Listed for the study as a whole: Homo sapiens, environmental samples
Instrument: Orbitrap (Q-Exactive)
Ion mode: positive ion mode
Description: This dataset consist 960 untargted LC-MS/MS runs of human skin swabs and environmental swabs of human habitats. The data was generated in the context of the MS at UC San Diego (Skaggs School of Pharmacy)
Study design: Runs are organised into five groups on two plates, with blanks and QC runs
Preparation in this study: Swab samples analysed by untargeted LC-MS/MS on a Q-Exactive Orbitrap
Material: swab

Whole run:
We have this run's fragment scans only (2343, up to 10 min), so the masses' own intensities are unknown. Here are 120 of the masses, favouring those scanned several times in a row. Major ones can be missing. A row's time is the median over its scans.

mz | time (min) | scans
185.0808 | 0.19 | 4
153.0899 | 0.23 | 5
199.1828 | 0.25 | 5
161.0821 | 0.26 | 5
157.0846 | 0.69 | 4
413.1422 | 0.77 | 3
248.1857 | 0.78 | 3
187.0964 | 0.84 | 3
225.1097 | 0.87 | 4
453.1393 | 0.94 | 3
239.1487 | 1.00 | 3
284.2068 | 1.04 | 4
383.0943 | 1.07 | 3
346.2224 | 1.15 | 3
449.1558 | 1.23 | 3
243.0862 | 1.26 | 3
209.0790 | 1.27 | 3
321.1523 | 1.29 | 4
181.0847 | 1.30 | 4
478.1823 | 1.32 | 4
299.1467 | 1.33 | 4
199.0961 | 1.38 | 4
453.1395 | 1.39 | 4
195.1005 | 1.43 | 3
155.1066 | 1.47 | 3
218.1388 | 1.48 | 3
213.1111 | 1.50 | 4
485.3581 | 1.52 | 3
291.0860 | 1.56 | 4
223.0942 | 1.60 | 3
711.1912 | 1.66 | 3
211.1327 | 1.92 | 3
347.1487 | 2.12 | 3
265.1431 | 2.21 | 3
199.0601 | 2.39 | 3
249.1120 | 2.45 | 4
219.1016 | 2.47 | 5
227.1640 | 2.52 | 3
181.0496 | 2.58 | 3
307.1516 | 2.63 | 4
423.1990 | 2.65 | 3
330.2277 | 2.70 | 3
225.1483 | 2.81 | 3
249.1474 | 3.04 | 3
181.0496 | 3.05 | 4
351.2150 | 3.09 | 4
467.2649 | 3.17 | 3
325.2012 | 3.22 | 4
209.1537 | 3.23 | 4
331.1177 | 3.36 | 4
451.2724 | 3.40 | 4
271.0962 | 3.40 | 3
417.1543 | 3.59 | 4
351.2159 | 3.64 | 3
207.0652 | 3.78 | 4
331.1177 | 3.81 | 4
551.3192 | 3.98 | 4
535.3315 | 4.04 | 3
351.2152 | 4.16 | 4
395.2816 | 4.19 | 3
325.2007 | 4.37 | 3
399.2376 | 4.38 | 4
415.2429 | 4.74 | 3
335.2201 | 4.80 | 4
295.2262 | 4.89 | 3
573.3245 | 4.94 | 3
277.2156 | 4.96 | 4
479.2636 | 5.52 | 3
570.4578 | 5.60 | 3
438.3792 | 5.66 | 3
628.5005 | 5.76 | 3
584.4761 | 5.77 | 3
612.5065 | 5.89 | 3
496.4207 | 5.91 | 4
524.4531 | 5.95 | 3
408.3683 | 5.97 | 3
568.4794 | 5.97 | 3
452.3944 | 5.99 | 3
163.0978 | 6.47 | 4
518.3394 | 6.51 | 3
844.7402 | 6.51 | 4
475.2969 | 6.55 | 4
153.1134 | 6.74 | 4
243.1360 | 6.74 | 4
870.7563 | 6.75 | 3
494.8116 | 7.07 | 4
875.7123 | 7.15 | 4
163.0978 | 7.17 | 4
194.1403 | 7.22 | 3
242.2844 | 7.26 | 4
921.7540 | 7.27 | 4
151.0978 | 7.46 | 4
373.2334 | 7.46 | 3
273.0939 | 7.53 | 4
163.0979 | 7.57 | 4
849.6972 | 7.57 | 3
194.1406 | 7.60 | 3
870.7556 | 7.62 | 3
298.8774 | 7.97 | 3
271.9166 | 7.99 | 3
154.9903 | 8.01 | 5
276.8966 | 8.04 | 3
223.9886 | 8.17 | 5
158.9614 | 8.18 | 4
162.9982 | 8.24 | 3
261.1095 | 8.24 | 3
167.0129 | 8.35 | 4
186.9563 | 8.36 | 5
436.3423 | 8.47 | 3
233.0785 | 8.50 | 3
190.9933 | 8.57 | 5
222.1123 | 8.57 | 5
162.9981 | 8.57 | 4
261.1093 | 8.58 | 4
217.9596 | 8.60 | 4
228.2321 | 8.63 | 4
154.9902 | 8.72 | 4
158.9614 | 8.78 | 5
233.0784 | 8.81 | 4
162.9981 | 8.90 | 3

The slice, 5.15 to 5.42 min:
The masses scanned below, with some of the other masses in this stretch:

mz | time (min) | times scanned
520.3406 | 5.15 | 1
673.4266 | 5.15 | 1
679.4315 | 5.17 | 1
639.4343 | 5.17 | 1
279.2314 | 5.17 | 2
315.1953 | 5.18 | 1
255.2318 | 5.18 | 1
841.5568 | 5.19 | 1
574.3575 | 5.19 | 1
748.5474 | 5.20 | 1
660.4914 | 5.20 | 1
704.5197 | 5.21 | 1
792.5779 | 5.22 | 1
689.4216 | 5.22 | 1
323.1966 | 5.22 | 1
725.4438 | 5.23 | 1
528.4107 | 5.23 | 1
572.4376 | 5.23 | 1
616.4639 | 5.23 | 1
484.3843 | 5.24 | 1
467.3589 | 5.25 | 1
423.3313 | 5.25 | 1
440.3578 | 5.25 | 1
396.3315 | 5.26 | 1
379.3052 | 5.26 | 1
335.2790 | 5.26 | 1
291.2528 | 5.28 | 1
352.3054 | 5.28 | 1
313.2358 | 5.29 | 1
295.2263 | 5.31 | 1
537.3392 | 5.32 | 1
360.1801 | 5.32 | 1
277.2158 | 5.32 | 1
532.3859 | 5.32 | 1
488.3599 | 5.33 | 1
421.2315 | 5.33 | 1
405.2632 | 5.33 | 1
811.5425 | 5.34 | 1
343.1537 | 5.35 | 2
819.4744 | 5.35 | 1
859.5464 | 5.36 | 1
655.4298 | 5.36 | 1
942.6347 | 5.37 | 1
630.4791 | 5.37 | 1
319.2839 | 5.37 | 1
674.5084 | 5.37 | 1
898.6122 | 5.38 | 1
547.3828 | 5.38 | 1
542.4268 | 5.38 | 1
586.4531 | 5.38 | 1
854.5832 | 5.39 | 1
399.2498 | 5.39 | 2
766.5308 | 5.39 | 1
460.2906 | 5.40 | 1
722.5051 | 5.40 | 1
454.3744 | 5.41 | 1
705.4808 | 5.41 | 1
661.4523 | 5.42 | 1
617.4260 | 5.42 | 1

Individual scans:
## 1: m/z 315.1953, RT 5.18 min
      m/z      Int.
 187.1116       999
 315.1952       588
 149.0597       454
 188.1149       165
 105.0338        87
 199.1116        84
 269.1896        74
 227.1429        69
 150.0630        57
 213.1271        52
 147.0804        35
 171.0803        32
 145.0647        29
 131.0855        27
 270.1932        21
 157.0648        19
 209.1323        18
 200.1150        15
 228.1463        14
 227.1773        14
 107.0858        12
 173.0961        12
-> Fragment formulas: 199.1116 C14H15O+, 187.1116 C13H15O+. C20H26O3, [M+H]+: 1,4a-dimethyl-9-oxo-7-propan-2-yl-3,4,10,10a-tetrahydro-2H-phenanthrene-1-carboxylic acid or an isomer (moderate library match). C(=O)(O)C1(C)CCCC2(C)c3ccc(C(C)C)cc3C(=O)CC12

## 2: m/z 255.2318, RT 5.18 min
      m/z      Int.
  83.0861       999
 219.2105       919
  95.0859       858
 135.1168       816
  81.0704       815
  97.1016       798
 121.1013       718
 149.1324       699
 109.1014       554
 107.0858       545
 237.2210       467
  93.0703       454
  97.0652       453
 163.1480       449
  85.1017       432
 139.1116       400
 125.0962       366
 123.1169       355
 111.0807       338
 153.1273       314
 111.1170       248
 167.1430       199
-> Fragment formulas: 219.2105 C16H27+, 83.0861 C6H11+. The ion is C16H31O2+. Class: Fatty Acyls.

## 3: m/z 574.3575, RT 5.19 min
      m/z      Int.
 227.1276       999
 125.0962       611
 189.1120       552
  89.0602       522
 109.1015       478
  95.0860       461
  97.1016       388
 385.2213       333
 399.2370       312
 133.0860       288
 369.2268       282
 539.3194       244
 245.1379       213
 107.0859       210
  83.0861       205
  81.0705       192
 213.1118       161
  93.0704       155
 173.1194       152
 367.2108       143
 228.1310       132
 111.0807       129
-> Neutral losses: H2O + NH3 to 539.3194. Tentative formulas, best first: C29H52NO10+ 0.70. Under C29H52NO10+: assigned ions: 227.1276 C12H19O4+, 189.1120 C9H17O4+, 89.0602 C4H9O2+. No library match.

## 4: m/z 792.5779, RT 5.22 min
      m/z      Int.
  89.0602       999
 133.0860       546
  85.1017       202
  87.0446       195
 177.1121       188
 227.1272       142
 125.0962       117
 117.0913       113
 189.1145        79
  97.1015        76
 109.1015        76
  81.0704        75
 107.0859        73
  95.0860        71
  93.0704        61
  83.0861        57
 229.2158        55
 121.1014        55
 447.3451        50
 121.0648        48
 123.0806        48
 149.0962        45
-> Small ions: 133.0860 C6H13O3+, 117.0913 C6H13O2+, 89.0602 C4H9O2+, 87.0446 C4H7O2+, 85.1017 C6H13+. No confident formula. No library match.

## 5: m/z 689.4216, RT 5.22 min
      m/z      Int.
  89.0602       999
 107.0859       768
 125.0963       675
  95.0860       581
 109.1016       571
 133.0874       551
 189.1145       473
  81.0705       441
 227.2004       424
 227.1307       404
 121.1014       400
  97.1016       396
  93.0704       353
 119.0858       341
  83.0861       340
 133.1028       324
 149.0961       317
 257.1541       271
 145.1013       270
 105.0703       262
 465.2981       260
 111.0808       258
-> The ion is C34H61N2O12+. This ion alone may not settle the call.

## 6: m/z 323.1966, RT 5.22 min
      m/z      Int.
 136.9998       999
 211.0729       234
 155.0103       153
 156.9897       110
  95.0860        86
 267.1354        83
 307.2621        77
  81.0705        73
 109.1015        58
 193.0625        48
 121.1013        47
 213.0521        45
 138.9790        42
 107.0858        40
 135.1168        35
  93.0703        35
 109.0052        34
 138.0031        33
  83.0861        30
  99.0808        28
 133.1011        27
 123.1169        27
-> The ion is C17H27N2O4+. A better scan would help confirm this. Some main peaks are unassigned, so the spectrum may be mixed.

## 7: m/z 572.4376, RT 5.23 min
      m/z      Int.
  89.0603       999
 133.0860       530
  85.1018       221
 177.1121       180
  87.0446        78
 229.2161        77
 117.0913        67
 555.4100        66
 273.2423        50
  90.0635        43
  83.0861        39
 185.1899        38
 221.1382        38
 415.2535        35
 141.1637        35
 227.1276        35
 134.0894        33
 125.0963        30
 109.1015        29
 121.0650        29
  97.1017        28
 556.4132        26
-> Peaks explained: 133.0860 C6H13O3+, 89.0603 C4H9O2+, 85.1018 C6H13+. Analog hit: Polidocanol | CCCCCCCCCCCCOCCOCCOCCOCCOCCOCCOCCOCCOCCO | [M+NH4]+ | delta -28.0313 | -C2H4. That gives C28H58O10 ([M+NH4]+). Probably C2H4 fewer (chain two carbons shorter); the site is not known. The scaffold is a hypothesis.

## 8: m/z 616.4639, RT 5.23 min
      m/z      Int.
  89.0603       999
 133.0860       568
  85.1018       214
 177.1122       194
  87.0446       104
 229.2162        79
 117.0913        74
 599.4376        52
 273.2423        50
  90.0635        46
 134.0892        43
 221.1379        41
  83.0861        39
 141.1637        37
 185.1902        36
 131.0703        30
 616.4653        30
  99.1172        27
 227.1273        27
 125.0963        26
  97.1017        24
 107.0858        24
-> Assigned ions: 229.2162 C14H29O2+, 177.1122 C8H17O4+, 133.0860 C6H13O3+, 89.0603 C4H9O2+, 87.0446 C4H7O2+, 85.1018 C6H13+. Level 3: related to the [M+NH4]+ ion of Polidocanol, CCCCCCCCCCCCOCCOCCOCCOCCOCCOCCOCCOCCOCCO, with +O (+15.9949 Da). Likely C30H62O11, observed as [M+NH4]+. The formula is firmer than the structure.

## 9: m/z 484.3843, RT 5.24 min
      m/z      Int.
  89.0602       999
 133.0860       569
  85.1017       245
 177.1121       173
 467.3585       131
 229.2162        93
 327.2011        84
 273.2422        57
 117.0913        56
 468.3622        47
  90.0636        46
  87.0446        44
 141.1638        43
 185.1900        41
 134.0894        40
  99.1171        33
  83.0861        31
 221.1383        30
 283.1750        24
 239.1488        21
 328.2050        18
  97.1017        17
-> Neutral losses: NH3 to 467.3585. Assigned ions: 133.0860 C6H13O3+, 89.0602 C4H9O2+, 85.1017 C6H13+. [M+NH4]+ of C24H50O8; a weak lead is CCCCCCCCCCOCCOCCOCCOCCOCCOCCOCCO or something close to it.

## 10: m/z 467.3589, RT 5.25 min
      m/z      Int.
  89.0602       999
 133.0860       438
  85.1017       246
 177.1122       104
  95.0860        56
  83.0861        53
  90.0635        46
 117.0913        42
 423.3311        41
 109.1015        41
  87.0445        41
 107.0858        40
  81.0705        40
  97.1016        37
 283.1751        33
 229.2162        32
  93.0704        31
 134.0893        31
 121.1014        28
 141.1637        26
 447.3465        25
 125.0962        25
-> Appears at about the same time as scan 9, and the two masses fit one molecule, C24H50O8, as [M+NH4]+ there and [M+H]+ here. That would make the ion C24H51O8+.
Ranked candidates for C24H50O8 [M+H]+:
  CCCCCCCCCCOCCOCCOCCOCCOCCOCCOCCO, p=47%
  none of these, p=53%

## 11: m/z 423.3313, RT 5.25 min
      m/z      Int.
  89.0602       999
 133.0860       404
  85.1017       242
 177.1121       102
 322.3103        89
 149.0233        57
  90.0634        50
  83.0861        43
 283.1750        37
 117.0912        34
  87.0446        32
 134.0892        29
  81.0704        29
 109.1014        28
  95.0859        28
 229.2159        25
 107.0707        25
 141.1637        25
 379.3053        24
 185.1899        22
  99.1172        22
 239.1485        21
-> Fragments: 133.0860 C6H13O3+, 89.0602 C4H9O2+. The ion is C22H47O7+.

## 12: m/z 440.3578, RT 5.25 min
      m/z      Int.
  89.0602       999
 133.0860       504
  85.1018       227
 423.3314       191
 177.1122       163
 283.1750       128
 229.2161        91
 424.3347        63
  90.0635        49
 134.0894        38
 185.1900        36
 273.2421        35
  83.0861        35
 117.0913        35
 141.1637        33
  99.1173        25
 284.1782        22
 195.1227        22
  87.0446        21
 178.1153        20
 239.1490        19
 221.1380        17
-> Neutral losses: NH3 to 423.3314. Fragment formulas: 133.0860 C6H13O3+, 89.0602 C4H9O2+. [M+NH4]+ of C22H46O7; a weak lead is CCCCCCCCCCOCCOCCOCCOCCOCCOCCO or something close to it.
Ranked candidates for C22H46O7 [M+NH4]+:
  CCCCCCCCCCOCCOCCOCCOCCOCCOCCO, p=40%
  CC(C)CCCCCCCOCCOCCOCCOCCOCCOCCO, p=6%
  none of these, p=54%

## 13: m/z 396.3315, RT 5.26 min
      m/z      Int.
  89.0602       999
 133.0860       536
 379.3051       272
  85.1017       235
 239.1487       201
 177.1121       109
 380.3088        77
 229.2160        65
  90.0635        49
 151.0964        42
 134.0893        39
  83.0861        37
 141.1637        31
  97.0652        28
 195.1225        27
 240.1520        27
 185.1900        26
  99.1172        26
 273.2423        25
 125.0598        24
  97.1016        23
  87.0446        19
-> Fragment formulas: 133.0860 C6H13O3+, 89.0602 C4H9O2+. Likely formula C20H42O6 ([M+NH4]+, ion C20H46NO6+). Class: Organooxygen compounds.
Ranked candidates for C20H42O6 [M+NH4]+:
  2-[2-[2-[2-(2-decoxyethoxy)ethoxy]ethoxy]ethoxy]ethanol, CCCCCCCCCCOCCOCCOCCOCCOCCO, p=52%
  CCCCC(C)CCCCOCCOCCOCCOCCOCCO, p=6%
  CCCCCCC(C)CCOCCOCCOCCOCCOCCO, p=5%
  CC(C)CCCCCCCOCCOCCOCCOCCOCCO, p=4%
  CCCCCC(C)CCCOCCOCCOCCOCCOCCO, p=4%
  none of these, p=29%

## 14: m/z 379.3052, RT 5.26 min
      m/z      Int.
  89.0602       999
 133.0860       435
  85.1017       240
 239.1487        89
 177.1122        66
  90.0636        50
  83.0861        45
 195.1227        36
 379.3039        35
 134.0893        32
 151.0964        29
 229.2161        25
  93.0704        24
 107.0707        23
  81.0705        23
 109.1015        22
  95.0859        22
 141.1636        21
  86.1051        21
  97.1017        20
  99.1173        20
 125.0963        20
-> Comes out with scan 13, and the two masses fit one molecule, C20H42O6, as [M+NH4]+ there and [M+H]+ here. That would make the ion C20H43O6+.

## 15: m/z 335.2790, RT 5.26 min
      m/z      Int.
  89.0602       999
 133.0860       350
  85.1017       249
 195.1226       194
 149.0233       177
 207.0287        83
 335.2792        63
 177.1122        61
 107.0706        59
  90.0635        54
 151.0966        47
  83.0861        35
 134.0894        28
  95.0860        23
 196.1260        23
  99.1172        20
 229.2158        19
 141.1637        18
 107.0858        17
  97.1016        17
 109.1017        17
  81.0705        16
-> Fragments: 195.1226 C8H19O5+, 151.0966 C6H15O4+, 107.0706 C4H11O3+, 85.1017 C6H13+. The ion is C18H39O5+.

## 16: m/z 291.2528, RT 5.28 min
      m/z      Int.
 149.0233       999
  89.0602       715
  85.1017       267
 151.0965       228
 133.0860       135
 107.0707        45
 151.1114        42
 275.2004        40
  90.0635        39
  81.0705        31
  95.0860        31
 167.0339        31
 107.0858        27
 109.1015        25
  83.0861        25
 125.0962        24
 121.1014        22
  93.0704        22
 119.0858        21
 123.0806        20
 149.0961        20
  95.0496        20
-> Likely formula C16H34O4 ([M+H]+, ion C16H35O4+). Class: Organooxygen compounds.
Ranked candidates for C16H34O4 [M+H]+:
  2-[2-(2-decoxyethoxy)ethoxy]ethanol, CCCCCCCCCCOCCOCCOCCO, p=22%
  2-[2-(2-decan-2-yloxyethoxy)ethoxy]ethanol, CCCCCCCCC(C)OCCOCCOCCO, p=3%
  none of these, p=75%

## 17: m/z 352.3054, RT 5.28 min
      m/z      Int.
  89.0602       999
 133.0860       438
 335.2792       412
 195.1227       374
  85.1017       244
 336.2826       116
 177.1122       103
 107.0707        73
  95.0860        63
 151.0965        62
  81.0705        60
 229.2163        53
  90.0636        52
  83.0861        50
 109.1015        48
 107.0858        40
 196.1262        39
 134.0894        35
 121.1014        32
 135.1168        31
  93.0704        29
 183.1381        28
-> Assigned ions: 335.2792 C18H39O5+, 195.1227 C8H19O5+. Likely formula C18H38O5 ([M+NH4]+, ion C18H42NO5+).
Ranked candidates for C18H38O5 [M+NH4]+:
  2-[2-[2-(2-decoxyethoxy)ethoxy]ethoxy]ethanol, CCCCCCCCCCOCCOCCOCCOCCO, p=37%
  2-[2-[2-[2-(8-methylnonoxy)ethoxy]ethoxy]ethoxy]ethanol, CC(C)CCCCCCCOCCOCCOCCOCCO, p=5%
  none of these, p=58%

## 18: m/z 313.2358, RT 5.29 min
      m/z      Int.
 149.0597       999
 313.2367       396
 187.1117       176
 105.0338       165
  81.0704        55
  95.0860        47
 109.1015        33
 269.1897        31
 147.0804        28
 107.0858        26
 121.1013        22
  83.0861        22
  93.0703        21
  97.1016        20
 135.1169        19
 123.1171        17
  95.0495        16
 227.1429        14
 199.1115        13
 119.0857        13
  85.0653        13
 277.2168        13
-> Comes out with scan 16, and the two masses fit one molecule, C16H34O4, as [M+H]+ there and [M+Na]+ here. Without that clue: Ion formula probably C18H33O4+. A better scan would help confirm this.

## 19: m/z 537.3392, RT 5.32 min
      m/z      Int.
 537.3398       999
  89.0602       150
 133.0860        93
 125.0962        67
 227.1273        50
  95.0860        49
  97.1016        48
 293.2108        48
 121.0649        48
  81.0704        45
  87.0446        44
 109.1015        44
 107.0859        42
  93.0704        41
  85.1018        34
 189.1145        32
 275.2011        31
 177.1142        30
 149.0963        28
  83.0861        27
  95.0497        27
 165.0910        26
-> Tentatively CC(C)(C)CC(C)(C)c1ccc(OCCOCCOCCOCCOCCOCCOCCO)cc1 (C28H50O8, [M+Na]+). Class: Benzene and substituted derivatives. This ion alone may not settle the call.

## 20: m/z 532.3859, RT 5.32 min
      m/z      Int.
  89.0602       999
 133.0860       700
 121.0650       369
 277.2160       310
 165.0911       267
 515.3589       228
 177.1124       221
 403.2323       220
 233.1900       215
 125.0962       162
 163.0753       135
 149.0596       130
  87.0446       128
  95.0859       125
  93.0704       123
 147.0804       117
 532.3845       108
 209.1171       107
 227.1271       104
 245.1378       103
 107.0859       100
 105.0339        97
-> Comes out with scan 19, and the two masses fit one molecule, C28H50O8, as [M+Na]+ there and [M+NH4]+ here. Neutral losses: NH3 to 515.3589. Peaks explained: 277.2160 C18H29O2+, 165.0911 C10H13O2+, 121.0650 C8H9O+. Tentatively CC(C)(C)CC(C)(C)c1ccc(OCCOCCOCCOCCOCCOCCOCCO)cc1 (C28H50O8, [M+NH4]+).
Ranked candidates for C28H50O8 [M+NH4]+:
  CC(C)(C)CC(C)(C)c1ccc(OCCOCCOCCOCCOCCOCCOCCO)cc1, p=69%
  none of these, p=31%

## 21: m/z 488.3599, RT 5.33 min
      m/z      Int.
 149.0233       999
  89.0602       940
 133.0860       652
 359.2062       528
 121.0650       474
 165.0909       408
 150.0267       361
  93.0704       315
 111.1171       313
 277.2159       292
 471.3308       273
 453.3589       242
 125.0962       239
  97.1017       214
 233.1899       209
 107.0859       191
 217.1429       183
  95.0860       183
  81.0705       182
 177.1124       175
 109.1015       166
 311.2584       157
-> Tentatively CC(C)(C)CC(C)(C)c1ccc(OCCOCCOCCOCCOCCOCCO)cc1 (C26H46O7, [M+NH4]+). A better scan would help confirm this.
Ranked candidates for C26H46O7 [M+NH4]+:
  CC(C)(C)CC(C)(C)c1ccc(OCCOCCOCCOCCOCCOCCO)cc1, p=60%
  none of these, p=40%

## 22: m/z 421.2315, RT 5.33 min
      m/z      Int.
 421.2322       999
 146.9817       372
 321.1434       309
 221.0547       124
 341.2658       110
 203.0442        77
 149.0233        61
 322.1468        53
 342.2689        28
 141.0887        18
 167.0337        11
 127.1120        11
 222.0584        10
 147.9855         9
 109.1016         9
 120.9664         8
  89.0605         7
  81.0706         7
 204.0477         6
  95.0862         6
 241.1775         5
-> Fragment formulas: 321.1434 C12H27NaO6P+, 221.0547 C6H15NaO5P+, 146.9817 C2H5NaO4P+. The ion is C18H39NaO7P+.

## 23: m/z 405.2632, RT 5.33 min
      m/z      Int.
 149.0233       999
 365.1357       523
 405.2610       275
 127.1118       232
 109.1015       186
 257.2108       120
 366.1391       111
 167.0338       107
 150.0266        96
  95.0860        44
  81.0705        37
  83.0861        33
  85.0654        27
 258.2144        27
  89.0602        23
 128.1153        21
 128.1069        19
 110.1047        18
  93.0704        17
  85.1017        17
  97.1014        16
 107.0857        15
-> Peaks explained: 257.2108 C15H29O3+, 167.0338 C8H7O4+, 149.0233 C8H5O3+, 127.1118 C8H15O+, 109.1015 C8H13+, 95.0860 C7H11+. Likely formula C24H36O5 ([M+H]+, ion C24H37O5+).

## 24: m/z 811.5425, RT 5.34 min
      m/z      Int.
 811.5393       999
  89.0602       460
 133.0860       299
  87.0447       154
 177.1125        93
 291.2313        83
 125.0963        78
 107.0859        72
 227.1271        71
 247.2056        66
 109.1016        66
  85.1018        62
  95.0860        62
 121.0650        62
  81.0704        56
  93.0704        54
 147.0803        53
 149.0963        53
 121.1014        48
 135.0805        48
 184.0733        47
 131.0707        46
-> Small ions: 133.0860 C6H13O3+, 109.1016 C8H13+, 107.0859 C8H11+, 89.0602 C4H9O2+, 87.0447 C4H7O2+. No confident formula. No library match.

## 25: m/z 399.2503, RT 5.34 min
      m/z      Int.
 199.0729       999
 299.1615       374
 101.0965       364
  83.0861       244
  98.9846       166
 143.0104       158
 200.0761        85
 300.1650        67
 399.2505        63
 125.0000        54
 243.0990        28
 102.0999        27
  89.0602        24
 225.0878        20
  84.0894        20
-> Peaks explained: 299.1615 C12H28O6P+, 199.0729 C6H16O5P+, 101.0965 C6H13O+, 83.0861 C6H11+. [M+H]+, C18H39O7P, CCCCOCCOP(=O)(OCCOCCCC)OCCOCCCC, Tri(butoxyethyl)phosphate [level 2]

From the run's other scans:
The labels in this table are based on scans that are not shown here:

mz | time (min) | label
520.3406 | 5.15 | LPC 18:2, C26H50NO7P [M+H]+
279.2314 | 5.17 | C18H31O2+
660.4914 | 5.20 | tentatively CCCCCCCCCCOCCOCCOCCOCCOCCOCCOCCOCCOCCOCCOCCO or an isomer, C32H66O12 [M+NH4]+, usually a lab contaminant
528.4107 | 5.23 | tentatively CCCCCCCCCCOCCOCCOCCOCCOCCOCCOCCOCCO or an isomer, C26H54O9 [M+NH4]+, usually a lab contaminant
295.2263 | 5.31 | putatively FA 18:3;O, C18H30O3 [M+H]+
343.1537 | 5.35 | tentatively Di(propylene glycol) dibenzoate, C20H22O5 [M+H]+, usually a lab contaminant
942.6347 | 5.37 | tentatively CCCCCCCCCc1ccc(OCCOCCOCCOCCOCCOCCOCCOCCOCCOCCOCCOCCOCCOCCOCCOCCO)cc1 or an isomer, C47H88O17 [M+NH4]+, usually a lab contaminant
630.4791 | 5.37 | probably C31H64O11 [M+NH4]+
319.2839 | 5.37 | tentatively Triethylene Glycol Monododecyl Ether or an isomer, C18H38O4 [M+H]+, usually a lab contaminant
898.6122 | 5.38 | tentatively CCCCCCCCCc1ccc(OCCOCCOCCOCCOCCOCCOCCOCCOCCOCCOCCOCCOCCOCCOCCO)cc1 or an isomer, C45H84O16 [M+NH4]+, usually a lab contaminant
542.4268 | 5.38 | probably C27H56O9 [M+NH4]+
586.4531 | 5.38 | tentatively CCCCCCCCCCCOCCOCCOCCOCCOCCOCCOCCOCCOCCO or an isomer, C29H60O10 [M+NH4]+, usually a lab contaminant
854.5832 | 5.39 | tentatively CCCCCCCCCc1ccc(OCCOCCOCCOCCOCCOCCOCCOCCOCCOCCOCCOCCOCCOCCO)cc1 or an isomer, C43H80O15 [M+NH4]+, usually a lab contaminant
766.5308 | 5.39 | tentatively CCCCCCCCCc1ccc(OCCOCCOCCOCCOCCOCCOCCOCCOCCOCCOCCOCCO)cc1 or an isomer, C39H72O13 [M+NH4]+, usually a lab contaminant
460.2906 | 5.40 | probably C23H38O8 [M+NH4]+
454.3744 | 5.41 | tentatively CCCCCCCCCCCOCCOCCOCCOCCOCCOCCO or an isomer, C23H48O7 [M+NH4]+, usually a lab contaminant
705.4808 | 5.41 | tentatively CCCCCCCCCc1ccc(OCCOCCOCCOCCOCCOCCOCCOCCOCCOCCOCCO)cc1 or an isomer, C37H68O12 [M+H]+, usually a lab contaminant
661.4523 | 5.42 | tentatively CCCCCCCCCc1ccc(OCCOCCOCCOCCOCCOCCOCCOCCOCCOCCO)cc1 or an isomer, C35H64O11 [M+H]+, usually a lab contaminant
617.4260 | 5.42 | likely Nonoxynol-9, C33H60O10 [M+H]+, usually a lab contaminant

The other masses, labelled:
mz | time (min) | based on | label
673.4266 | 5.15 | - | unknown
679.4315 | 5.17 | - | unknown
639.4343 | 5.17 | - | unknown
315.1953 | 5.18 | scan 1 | tentatively 1,4a-dimethyl-9-oxo-7-propan-2-yl-3,4,10,10a-tetrahydro-2H-phenanthrene-1-carboxylic acid or an isomer, C20H26O3 [M+H]+
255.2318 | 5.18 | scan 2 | C16H31O2+
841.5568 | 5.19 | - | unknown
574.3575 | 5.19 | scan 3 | unknown
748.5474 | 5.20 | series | likely a PEG-type polymer or detergent, one of a series 44.026 Da apart in neutral mass
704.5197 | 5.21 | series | likely a PEG-type polymer or detergent, one of a series 44.026 Da apart in neutral mass
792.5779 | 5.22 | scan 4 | unknown
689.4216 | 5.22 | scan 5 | probably C34H61N2O12+
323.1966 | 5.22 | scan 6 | probably C17H27N2O4+ (the spectrum may be mixed)
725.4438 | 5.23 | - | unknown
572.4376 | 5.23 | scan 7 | probably C28H58O10 [M+NH4]+, in a PEG-type series, so probably a contaminant
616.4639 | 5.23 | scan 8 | probably C30H62O11 [M+NH4]+, in a PEG-type series, so probably a contaminant
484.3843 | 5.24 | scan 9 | tentatively CCCCCCCCCCOCCOCCOCCOCCOCCOCCOCCO or an isomer, C24H50O8 [M+NH4]+, usually a lab contaminant
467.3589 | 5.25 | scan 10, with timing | probably [M+H]+ of the molecule that gives 484.3843 (tentatively CCCCCCCCCCOCCOCCOCCOCCOCCOCCOCCO or an isomer), usually a lab contaminant
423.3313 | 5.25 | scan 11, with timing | probably [M+H]+ of the molecule that gives 440.3578 (tentatively CCCCCCCCCCOCCOCCOCCOCCOCCOCCO or an isomer), usually a lab contaminant
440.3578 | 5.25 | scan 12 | tentatively CCCCCCCCCCOCCOCCOCCOCCOCCOCCO or an isomer, C22H46O7 [M+NH4]+, usually a lab contaminant
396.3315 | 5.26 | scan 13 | probably C20H42O6 [M+NH4]+, in a PEG-type series, so probably a contaminant
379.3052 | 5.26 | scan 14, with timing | probably [M+H]+ of the molecule that gives 396.3315 (C20H42O6), in a PEG-type series, so probably a contaminant
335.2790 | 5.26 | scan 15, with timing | probably [M+H]+ of the molecule that gives 352.3054 (C18H38O5), in a PEG-type series, so probably a contaminant
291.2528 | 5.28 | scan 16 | probably C16H34O4 [M+H]+, in a PEG-type series, so probably a contaminant
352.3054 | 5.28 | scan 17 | probably C18H38O5 [M+NH4]+, in a PEG-type series, so probably a contaminant
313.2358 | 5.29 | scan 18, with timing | tentatively C18H33O4+, though it may just be [M+Na]+ of the molecule that gives 291.2528 (C16H34O4)
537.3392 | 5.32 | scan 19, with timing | probably [M+Na]+ of the molecule that gives 532.3859 (C28H50O8), usually a lab contaminant
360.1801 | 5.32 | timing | probably [M+NH4]+ of the molecule that gives 343.1537 (tentatively Di(propylene glycol) dibenzoate), usually a lab contaminant
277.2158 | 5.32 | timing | probably [M+H-H2O]+ of the molecule that gives 295.2263 (putatively FA 18:3;O)
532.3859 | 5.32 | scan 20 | tentatively CC(C)(C)CC(C)(C)c1ccc(OCCOCCOCCOCCOCCOCCOCCO)cc1, C28H50O8 [M+NH4]+, usually a lab contaminant
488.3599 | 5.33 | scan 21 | tentatively CC(C)(C)CC(C)(C)c1ccc(OCCOCCOCCOCCOCCOCCO)cc1, C26H46O7 [M+NH4]+, usually a lab contaminant
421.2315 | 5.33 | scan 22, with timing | probably [M+Na]+ of the molecule that gives 399.2498 (putatively Tri(butoxyethyl)phosphate), usually a lab contaminant
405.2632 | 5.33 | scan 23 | probably C24H36O5 [M+H]+
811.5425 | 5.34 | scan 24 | unknown
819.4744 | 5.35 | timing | probably [2M+Na]+ of the molecule that gives 399.2498 (putatively Tri(butoxyethyl)phosphate), usually a lab contaminant
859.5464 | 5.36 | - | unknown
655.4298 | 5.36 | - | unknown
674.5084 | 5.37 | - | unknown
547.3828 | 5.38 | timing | probably [M+Na]+ of the molecule that gives 542.4268 (C27H56O9)
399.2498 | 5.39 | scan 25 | putatively Tri(butoxyethyl)phosphate, C18H39O7P [M+H]+, usually a lab contaminant
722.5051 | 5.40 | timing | probably [M+NH4]+ of the molecule that gives 705.4808 (C37H68O12), usually a lab contaminant

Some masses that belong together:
- At 5.24 min, 2 masses probably come from one molecule, tentatively CCCCCCCCCCOCCOCCOCCOCCOCCOCCOCCO or an isomer (C24H50O8), usually a lab contaminant: 484.3843 [M+NH4]+ and 467.3589 [M+H]+.
- At 5.25 min, 2 masses probably come from one molecule, tentatively CCCCCCCCCCOCCOCCOCCOCCOCCOCCO or an isomer (C22H46O7), usually a lab contaminant: 440.3578 [M+NH4]+ and 423.3313 [M+H]+.
- At 5.26 min, 2 masses probably come from one molecule, C20H42O6, in a PEG-type series, so probably a contaminant: 396.3315 [M+NH4]+ and 379.3052 [M+H]+.
- At 5.28 min, 2 masses probably come from one molecule, C18H38O5, in a PEG-type series, so probably a contaminant: 352.3054 [M+NH4]+ and 335.2790 [M+H]+.
- At 5.31 min, 2 masses probably come from one molecule, putatively FA 18:3;O (C18H30O3): 295.2263 [M+H]+ and 277.2158 [M+H-H2O]+.
- At 5.32 min, 2 masses probably come from one molecule, tentatively CC(C)(C)CC(C)(C)c1ccc(OCCOCCOCCOCCOCCOCCOCCO)cc1 (C28H50O8), usually a lab contaminant: 532.3859 [M+NH4]+ and 537.3392 [M+Na]+.
- At 5.35 min, 2 masses probably come from one molecule, tentatively Di(propylene glycol) dibenzoate (C20H22O5), usually a lab contaminant: 343.1537 [M+H]+ and 360.1801 [M+NH4]+.
- At 5.38 min, 2 masses probably come from one molecule, C27H56O9: 542.4268 [M+NH4]+ and 547.3828 [M+Na]+.
- At 5.39 min, 3 masses probably come from one molecule, putatively Tri(butoxyethyl)phosphate (C18H39O7P), usually a lab contaminant: 399.2498 [M+H]+, 421.2315 [M+Na]+ and 819.4744 [2M+Na]+.
- At 5.41 min, 2 masses probably come from one molecule, tentatively CCCCCCCCCc1ccc(OCCOCCOCCOCCOCCOCCOCCOCCOCCOCCOCCO)cc1 or an isomer (C37H68O12), usually a lab contaminant: 705.4808 [M+H]+ and 722.5051 [M+NH4]+.